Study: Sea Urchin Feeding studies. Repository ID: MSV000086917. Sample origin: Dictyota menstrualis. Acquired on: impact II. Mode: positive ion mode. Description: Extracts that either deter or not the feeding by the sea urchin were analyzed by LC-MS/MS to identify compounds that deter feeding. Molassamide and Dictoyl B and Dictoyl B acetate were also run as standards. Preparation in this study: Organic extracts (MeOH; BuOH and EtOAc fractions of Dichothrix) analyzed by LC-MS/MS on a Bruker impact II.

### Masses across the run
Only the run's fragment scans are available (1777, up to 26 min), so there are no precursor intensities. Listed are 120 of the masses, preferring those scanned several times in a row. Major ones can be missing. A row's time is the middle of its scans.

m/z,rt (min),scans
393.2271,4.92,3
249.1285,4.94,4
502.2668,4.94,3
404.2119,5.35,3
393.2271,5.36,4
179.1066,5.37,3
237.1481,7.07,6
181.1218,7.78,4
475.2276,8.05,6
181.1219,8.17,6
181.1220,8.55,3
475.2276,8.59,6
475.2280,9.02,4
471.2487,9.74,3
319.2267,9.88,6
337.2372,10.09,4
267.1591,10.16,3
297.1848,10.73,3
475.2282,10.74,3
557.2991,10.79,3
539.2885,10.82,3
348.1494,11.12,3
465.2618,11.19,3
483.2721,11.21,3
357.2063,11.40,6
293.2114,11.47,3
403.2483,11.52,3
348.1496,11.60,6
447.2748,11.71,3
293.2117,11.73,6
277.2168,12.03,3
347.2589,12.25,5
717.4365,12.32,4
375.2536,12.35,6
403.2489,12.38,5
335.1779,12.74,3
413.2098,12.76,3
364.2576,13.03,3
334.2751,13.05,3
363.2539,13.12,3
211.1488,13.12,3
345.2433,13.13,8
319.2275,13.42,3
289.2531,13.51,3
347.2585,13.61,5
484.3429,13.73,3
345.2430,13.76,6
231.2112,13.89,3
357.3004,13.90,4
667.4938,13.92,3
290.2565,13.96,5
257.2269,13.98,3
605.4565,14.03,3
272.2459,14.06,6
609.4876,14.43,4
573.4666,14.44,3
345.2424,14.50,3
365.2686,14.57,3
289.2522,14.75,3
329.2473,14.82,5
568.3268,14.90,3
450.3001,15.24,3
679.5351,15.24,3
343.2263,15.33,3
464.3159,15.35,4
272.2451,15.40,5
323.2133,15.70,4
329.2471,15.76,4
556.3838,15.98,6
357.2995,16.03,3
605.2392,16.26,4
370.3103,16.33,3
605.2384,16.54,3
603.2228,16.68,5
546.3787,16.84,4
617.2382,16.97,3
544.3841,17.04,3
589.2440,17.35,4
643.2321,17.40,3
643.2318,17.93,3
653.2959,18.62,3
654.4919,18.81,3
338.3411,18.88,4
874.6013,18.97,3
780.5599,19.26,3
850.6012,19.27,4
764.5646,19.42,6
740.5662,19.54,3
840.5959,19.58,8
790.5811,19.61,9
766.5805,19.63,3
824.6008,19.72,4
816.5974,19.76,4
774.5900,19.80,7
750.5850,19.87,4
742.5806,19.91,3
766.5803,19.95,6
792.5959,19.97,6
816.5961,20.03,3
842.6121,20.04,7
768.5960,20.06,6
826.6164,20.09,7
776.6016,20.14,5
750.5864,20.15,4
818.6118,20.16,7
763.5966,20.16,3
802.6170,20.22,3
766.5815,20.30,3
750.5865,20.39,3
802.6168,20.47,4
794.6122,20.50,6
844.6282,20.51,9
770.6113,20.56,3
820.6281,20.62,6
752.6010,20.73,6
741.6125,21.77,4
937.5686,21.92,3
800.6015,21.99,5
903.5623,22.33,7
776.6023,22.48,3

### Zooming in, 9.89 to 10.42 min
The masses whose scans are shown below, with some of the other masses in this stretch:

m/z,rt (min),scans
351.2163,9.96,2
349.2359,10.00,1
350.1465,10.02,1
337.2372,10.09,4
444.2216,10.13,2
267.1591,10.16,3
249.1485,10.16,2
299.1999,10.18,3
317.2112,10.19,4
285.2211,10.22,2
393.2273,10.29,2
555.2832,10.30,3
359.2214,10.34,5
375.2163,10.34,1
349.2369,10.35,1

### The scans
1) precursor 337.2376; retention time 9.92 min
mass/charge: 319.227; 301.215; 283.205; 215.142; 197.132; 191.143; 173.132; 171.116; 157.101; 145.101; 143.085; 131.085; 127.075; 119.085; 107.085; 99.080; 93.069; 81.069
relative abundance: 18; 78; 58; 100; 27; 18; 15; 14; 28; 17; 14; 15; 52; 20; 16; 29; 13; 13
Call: Ion formula C20H33O4+; adduct and structure open.
Assigned peaks:
319.227 C20H31O3+ (loss of H2O)
301.215 C20H29O2+ (loss of 2 H2O)
283.205 C20H27O+ (loss of 3 H2O)
191.143 C13H19O+
173.132 C13H17+
143.085 C11H11+
127.075 C7H11O2+
119.085 C9H11+
107.085 C8H11+
99.080 C6H11O+
93.069 C7H9+
81.069 C6H9+

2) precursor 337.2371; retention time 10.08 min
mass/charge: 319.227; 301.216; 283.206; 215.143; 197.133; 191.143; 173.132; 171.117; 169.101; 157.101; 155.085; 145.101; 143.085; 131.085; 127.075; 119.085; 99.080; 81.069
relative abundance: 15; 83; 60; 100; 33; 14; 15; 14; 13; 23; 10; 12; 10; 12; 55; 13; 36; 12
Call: Ion formula C20H33O4+; adduct and structure open.
Assigned peaks:
319.227 C20H31O3+ (loss of H2O)
301.216 C20H29O2+ (loss of 2 H2O)
283.206 C20H27O+ (loss of 3 H2O)
191.143 C13H19O+
173.132 C13H17+
155.085 C12H11+
143.085 C11H11+
127.075 C7H11O2+
119.085 C9H11+
99.080 C6H11O+
81.069 C6H9+

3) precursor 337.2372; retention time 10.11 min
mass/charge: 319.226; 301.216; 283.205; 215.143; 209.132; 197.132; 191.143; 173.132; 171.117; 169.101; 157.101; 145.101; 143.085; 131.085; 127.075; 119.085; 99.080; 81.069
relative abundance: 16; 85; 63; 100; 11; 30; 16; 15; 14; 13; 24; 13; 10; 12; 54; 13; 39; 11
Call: Ion formula C20H33O4+; adduct and structure open.
Assigned peaks:
319.226 C20H31O3+ (loss of H2O)
301.216 C20H29O2+ (loss of 2 H2O)
283.205 C20H27O+ (loss of 3 H2O)
191.143 C13H19O+
173.132 C13H17+
143.085 C11H11+
127.075 C7H11O2+
119.085 C9H11+
99.080 C6H11O+
81.069 C6H9+

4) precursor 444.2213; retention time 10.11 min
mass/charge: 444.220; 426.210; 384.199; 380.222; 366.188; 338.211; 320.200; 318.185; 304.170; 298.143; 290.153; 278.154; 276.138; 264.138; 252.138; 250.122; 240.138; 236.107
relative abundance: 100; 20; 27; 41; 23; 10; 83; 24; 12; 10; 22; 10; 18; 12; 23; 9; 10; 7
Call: Neutral losses: H2O to 426.210, C2H4O2 to 384.199. Candidate ion formulas, none certain: C25H34NO4S+, score 0.30.

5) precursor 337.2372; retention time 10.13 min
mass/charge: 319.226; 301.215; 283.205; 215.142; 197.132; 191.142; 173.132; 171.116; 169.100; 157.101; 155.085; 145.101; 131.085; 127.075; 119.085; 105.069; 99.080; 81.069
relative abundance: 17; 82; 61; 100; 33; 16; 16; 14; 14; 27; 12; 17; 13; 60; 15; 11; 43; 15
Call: Ion formula C20H33O4+; adduct and structure open.
Assigned peaks:
319.226 C20H31O3+ (loss of H2O)
301.215 C20H29O2+ (loss of 2 H2O)
283.205 C20H27O+ (loss of 3 H2O)
191.142 C13H19O+
173.132 C13H17+
155.085 C12H11+
127.075 C7H11O2+
119.085 C9H11+
105.069 C8H9+
99.080 C6H11O+
81.069 C6H9+

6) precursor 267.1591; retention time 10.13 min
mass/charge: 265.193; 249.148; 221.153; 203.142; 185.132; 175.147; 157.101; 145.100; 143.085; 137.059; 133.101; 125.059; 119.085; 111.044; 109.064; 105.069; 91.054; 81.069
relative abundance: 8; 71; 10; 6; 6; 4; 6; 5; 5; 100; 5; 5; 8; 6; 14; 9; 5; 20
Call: Ion formula C15H23O4+; adduct and structure open.
Assigned peaks:
249.148 C15H21O3+ (loss of H2O)
221.153 C14H21O2+ (loss of CH2O2)
203.142 C14H19O+ (loss of CH2O2 + H2O)
175.147 C13H19+ (loss of C2H4O4)
143.085 C11H11+
137.059 C8H9O2+
125.059 C7H9O2+
119.085 C9H11+
111.044 C6H7O2+
109.064 C7H9O+
105.069 C8H9+
91.054 C7H7+
81.069 C6H9+

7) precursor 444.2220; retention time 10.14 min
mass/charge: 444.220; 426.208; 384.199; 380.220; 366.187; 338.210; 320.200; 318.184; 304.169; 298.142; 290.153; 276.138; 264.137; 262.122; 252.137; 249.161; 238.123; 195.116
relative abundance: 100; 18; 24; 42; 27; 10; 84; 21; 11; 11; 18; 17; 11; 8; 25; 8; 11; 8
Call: Neutral losses: C2H4O2 to 384.199. Candidate ion formulas, none certain: C25H34NO4S+, score 0.18.

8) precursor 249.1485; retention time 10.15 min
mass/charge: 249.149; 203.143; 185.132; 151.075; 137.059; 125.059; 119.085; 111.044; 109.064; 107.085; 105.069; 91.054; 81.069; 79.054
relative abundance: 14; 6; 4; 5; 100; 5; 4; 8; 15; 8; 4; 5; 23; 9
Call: Ion formula C15H21O3+; adduct and structure open.
Assigned peaks:
249.149 precursor
203.143 C14H19O+ (loss of CH2O2)
151.075 C9H11O2+ (loss of C6H10O)
137.059 C8H9O2+
125.059 C7H9O2+
119.085 C9H11+
111.044 C6H7O2+
109.064 C7H9O+
107.085 C8H11+
105.069 C8H9+
91.054 C7H7+
81.069 C6H9+
79.054 C6H7+

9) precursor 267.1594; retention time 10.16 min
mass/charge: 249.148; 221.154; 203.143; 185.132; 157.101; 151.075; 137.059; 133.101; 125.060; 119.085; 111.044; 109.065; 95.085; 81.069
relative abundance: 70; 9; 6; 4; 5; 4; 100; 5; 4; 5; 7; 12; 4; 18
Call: Ion formula C15H23O4+; adduct and structure open.
Assigned peaks:
249.148 C15H21O3+ (loss of H2O)
221.154 C14H21O2+ (loss of CH2O2)
203.143 C14H19O+ (loss of CH2O2 + H2O)
151.075 C9H11O2+
137.059 C8H9O2+
125.060 C7H9O2+
119.085 C9H11+
111.044 C6H7O2+
109.065 C7H9O+
95.085 C7H11+
81.069 C6H9+

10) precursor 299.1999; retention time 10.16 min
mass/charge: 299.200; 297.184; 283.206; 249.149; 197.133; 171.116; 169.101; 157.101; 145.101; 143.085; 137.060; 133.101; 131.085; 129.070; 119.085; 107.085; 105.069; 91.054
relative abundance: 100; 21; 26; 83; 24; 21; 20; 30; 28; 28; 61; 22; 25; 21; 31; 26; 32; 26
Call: Ion formula C20H27O2+; adduct and structure open.
Assigned peaks:
299.200 precursor
197.133 C15H17+
143.085 C11H11+
137.060 C8H9O2+
129.070 C10H9+
119.085 C9H11+
107.085 C8H11+
105.069 C8H9+
91.054 C7H7+

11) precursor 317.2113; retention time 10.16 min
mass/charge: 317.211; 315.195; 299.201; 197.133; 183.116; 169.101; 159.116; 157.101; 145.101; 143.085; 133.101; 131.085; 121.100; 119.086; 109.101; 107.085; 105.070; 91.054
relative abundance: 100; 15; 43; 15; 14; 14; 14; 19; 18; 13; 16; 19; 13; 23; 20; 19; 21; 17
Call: Ion formula C20H29O3+; adduct and structure open.
Assigned peaks:
317.211 precursor
299.201 C20H27O2+ (loss of H2O)
197.133 C15H17+
143.085 C11H11+
119.086 C9H11+
109.101 C8H13+
107.085 C8H11+
105.070 C8H9+
91.054 C7H7+

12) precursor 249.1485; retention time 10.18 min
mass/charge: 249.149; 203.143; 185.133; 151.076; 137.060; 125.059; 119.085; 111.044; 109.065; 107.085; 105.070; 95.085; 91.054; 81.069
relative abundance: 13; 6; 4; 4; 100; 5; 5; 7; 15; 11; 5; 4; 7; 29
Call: Ion formula C15H21O3+; adduct and structure open.
Assigned peaks:
249.149 precursor
203.143 C14H19O+ (loss of CH2O2)
151.076 C9H11O2+ (loss of C6H10O)
137.060 C8H9O2+
125.059 C7H9O2+
119.085 C9H11+
111.044 C6H7O2+
109.065 C7H9O+
107.085 C8H11+
105.070 C8H9+
95.085 C7H11+
91.054 C7H7+
81.069 C6H9+

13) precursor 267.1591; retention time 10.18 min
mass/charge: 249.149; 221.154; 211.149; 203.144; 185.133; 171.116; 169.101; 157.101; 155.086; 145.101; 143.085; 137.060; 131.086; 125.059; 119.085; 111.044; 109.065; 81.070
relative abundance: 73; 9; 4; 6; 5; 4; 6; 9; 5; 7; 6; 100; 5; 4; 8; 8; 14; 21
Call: Ion formula C15H23O4+; adduct and structure open.
Assigned peaks:
249.149 C15H21O3+ (loss of H2O)
221.154 C14H21O2+ (loss of CH2O2)
155.086 C12H11+
143.085 C11H11+
137.060 C8H9O2+
125.059 C7H9O2+
119.085 C9H11+
111.044 C6H7O2+
109.065 C7H9O+
81.070 C6H9+

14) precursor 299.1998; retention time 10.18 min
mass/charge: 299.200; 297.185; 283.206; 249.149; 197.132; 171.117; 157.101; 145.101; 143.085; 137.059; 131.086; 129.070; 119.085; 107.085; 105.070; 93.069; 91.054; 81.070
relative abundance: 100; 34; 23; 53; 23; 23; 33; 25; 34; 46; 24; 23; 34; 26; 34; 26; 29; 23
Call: Ion formula C20H27O2+; adduct and structure open.
Assigned peaks:
299.200 precursor
197.132 C15H17+
143.085 C11H11+
137.059 C8H9O2+
129.070 C10H9+
119.085 C9H11+
107.085 C8H11+
105.070 C8H9+
93.069 C7H9+
91.054 C7H7+
81.070 C6H9+

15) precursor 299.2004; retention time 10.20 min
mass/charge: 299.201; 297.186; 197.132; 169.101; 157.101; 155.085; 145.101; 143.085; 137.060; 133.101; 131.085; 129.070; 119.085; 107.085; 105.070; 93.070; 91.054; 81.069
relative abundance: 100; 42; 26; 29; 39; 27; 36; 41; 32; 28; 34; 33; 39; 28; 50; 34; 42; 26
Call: Ion formula C20H27O2+; adduct and structure open.
Assigned peaks:
299.201 precursor
197.132 C15H17+
155.085 C12H11+
143.085 C11H11+
137.060 C8H9O2+
129.070 C10H9+
119.085 C9H11+
107.085 C8H11+
105.070 C8H9+
93.070 C7H9+
91.054 C7H7+
81.069 C6H9+

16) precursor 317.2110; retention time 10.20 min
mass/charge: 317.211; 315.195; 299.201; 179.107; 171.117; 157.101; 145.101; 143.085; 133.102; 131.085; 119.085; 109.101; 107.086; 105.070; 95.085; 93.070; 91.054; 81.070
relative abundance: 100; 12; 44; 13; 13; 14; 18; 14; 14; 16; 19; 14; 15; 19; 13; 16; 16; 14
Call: Ion formula C20H29O3+; adduct and structure open.
Assigned peaks:
317.211 precursor
299.201 C20H27O2+ (loss of H2O)
179.107 C11H15O2+
143.085 C11H11+
119.085 C9H11+
109.101 C8H13+
107.086 C8H11+
105.070 C8H9+
95.085 C7H11+
93.070 C7H9+
91.054 C7H7+
81.070 C6H9+

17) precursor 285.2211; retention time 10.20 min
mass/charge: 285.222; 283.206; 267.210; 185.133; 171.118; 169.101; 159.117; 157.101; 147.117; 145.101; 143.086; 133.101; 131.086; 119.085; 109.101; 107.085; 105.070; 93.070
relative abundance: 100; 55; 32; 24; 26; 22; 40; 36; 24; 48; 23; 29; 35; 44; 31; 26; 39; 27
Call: Ion formula C20H29O+; adduct and structure open.
Assigned peaks:
285.222 precursor
267.210 C20H27+ (loss of H2O)
143.086 C11H11+
119.085 C9H11+
109.101 C8H13+
107.085 C8H11+
105.070 C8H9+
93.070 C7H9+

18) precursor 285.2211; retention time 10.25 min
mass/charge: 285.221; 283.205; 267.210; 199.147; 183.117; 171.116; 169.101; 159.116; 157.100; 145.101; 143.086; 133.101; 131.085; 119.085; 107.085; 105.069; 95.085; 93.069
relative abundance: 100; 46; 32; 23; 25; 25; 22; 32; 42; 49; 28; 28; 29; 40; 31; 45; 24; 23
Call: Ion formula C20H29O+; adduct and structure open.
Assigned peaks:
285.221 precursor
267.210 C20H27+ (loss of H2O)
199.147 C15H19+ (loss of C5H10O)
143.086 C11H11+
119.085 C9H11+
107.085 C8H11+
105.069 C8H9+
95.085 C7H11+
93.069 C7H9+

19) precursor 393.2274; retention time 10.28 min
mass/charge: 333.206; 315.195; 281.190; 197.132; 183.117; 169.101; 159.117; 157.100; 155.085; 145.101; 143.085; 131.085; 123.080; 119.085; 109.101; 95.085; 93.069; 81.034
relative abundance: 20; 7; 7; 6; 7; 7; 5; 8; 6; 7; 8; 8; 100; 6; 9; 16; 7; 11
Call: Ion formula C22H33O6+; adduct and structure open.
Assigned peaks:
333.206 C20H29O4+ (loss of C2H4O2)
315.195 C20H27O3+ (loss of C2H6O3)
281.190 C20H25O+
197.132 C15H17+
155.085 C12H11+
143.085 C11H11+
123.080 C8H11O+
119.085 C9H11+
109.101 C8H13+
95.085 C7H11+
93.069 C7H9+
81.034 C5H5O+

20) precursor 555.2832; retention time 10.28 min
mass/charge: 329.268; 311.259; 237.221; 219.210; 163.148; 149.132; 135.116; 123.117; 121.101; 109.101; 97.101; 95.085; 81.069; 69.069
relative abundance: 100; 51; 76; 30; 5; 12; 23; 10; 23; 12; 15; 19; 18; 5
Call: Likely formula C25H46O11S ([M+H]+, ion C25H47O11S+).
Assigned peaks:
329.268 C19H37O4+
311.259 C19H35O3+
237.221 C16H29O+
219.210 C16H27+
163.148 C12H19+
149.132 C11H17+
135.116 C10H15+
123.117 C9H15+
109.101 C8H13+
97.101 C7H13+
95.085 C7H11+
81.069 C6H9+
69.069 C5H9+

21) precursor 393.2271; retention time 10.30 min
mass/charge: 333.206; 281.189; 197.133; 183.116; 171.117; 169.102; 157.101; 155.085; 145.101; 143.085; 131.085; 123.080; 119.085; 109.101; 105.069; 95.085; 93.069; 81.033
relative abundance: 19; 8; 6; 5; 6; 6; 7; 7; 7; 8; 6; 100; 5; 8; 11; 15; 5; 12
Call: Ion formula C22H33O6+; adduct and structure open.
Assigned peaks:
333.206 C20H29O4+ (loss of C2H4O2)
281.189 C20H25O+
197.133 C15H17+
155.085 C12H11+
143.085 C11H11+
123.080 C8H11O+
119.085 C9H11+
109.101 C8H13+
105.069 C8H9+
95.085 C7H11+
93.069 C7H9+
81.033 C5H5O+

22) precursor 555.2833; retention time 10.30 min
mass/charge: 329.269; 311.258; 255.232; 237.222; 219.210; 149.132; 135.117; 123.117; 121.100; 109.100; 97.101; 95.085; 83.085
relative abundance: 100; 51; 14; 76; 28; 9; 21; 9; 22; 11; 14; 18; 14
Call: Likely formula C25H46O11S ([M+H]+, ion C25H47O11S+).
Assigned peaks:
329.269 C19H37O4+
311.258 C19H35O3+
255.232 C16H31O2+
237.222 C16H29O+
219.210 C16H27+
149.132 C11H17+
135.117 C10H15+
123.117 C9H15+
109.100 C8H13+
97.101 C7H13+
95.085 C7H11+
83.085 C6H11+

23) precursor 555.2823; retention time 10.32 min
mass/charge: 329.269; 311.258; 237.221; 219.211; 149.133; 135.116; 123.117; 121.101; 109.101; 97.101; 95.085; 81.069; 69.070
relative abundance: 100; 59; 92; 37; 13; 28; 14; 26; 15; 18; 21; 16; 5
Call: Likely formula C25H46O11S ([M+H]+, ion C25H47O11S+).
Assigned peaks:
329.269 C19H37O4+
311.258 C19H35O3+
237.221 C16H29O+
219.211 C16H27+
149.133 C11H17+
135.116 C10H15+
123.117 C9H15+
109.101 C8H13+
97.101 C7H13+
95.085 C7H11+
81.069 C6H9+
69.070 C5H9+

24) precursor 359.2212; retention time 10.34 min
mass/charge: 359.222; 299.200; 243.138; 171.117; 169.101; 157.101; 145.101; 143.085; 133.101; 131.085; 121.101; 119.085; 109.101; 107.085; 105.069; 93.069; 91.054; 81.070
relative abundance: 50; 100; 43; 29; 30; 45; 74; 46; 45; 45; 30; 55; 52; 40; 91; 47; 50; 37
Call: Ion formula C22H31O4+; adduct and structure open.
Assigned peaks:
359.222 precursor
299.200 C20H27O2+ (loss of C2H4O2)
243.138 C16H19O2+
143.085 C11H11+
119.085 C9H11+
109.101 C8H13+
107.085 C8H11+
105.069 C8H9+
93.069 C7H9+
91.054 C7H7+
81.070 C6H9+

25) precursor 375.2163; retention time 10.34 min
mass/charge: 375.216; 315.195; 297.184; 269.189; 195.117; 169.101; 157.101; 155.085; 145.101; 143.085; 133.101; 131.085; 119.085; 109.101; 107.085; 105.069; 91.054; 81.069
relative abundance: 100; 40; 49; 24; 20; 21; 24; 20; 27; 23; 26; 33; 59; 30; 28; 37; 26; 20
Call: Ion formula C22H31O5+; adduct and structure open.
Assigned peaks:
375.216 precursor
315.195 C20H27O3+ (loss of C2H4O2)
297.184 C20H25O2+ (loss of C2H6O3)
269.189 C19H25O+
195.117 C15H15+
155.085 C12H11+
143.085 C11H11+
119.085 C9H11+
109.101 C8H13+
107.085 C8H11+
105.069 C8H9+
91.054 C7H7+
81.069 C6H9+

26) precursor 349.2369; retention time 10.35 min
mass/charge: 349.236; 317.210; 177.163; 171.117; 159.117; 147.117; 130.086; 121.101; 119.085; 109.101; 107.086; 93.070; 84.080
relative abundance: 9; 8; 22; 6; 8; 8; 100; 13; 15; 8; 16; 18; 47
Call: Fragments with one fitting formula: 130.086 C6H12NO2+, 119.085 C9H11+, 109.101 C8H13+, 107.086 C8H11+, 93.070 C7H9+, 84.080 C5H10N+. Often a marker: 84.080 (lysine or pipecolate immonium); isomers are possible.

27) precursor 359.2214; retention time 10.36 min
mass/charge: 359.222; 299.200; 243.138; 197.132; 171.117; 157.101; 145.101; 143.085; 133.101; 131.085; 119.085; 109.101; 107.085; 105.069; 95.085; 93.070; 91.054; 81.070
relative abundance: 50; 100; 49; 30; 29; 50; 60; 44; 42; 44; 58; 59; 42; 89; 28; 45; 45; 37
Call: Ion formula C22H31O4+; adduct and structure open.
Assigned peaks:
359.222 precursor
299.200 C20H27O2+ (loss of C2H4O2)
243.138 C16H19O2+
197.132 C15H17+
143.085 C11H11+
119.085 C9H11+
109.101 C8H13+
107.085 C8H11+
105.069 C8H9+
95.085 C7H11+
93.070 C7H9+
91.054 C7H7+
81.070 C6H9+

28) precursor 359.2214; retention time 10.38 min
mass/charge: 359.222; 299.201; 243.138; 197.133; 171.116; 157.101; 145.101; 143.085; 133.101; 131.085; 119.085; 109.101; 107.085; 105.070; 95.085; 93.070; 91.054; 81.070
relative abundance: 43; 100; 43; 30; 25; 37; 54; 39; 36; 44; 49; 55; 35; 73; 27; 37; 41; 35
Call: Ion formula C22H31O4+; adduct and structure open.
Assigned peaks:
359.222 precursor
299.201 C20H27O2+ (loss of C2H4O2)
243.138 C16H19O2+
197.133 C15H17+
143.085 C11H11+
119.085 C9H11+
109.101 C8H13+
107.085 C8H11+
105.070 C8H9+
95.085 C7H11+
93.070 C7H9+
91.054 C7H7+
81.070 C6H9+

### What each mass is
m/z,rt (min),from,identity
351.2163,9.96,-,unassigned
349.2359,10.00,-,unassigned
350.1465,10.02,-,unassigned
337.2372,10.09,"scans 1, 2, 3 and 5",C20H33O4+
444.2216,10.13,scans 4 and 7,unassigned
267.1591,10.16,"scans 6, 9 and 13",C15H23O4+
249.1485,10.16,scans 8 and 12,C15H21O3+
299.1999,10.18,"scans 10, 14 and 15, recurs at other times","C20H27O2+ (perhaps background, or a peak's tail)"
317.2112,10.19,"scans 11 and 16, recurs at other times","C20H29O3+ (perhaps background, or a peak's tail)"
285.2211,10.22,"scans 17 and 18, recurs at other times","C20H29O+ (perhaps background, or a peak's tail)"
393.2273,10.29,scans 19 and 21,C22H33O6+
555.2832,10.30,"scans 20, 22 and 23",probably C25H46O11S [M+H]+
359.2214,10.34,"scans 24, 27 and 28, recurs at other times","C22H31O4+ (perhaps background, or a peak's tail)"
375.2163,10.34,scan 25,C22H31O5+
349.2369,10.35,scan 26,unassigned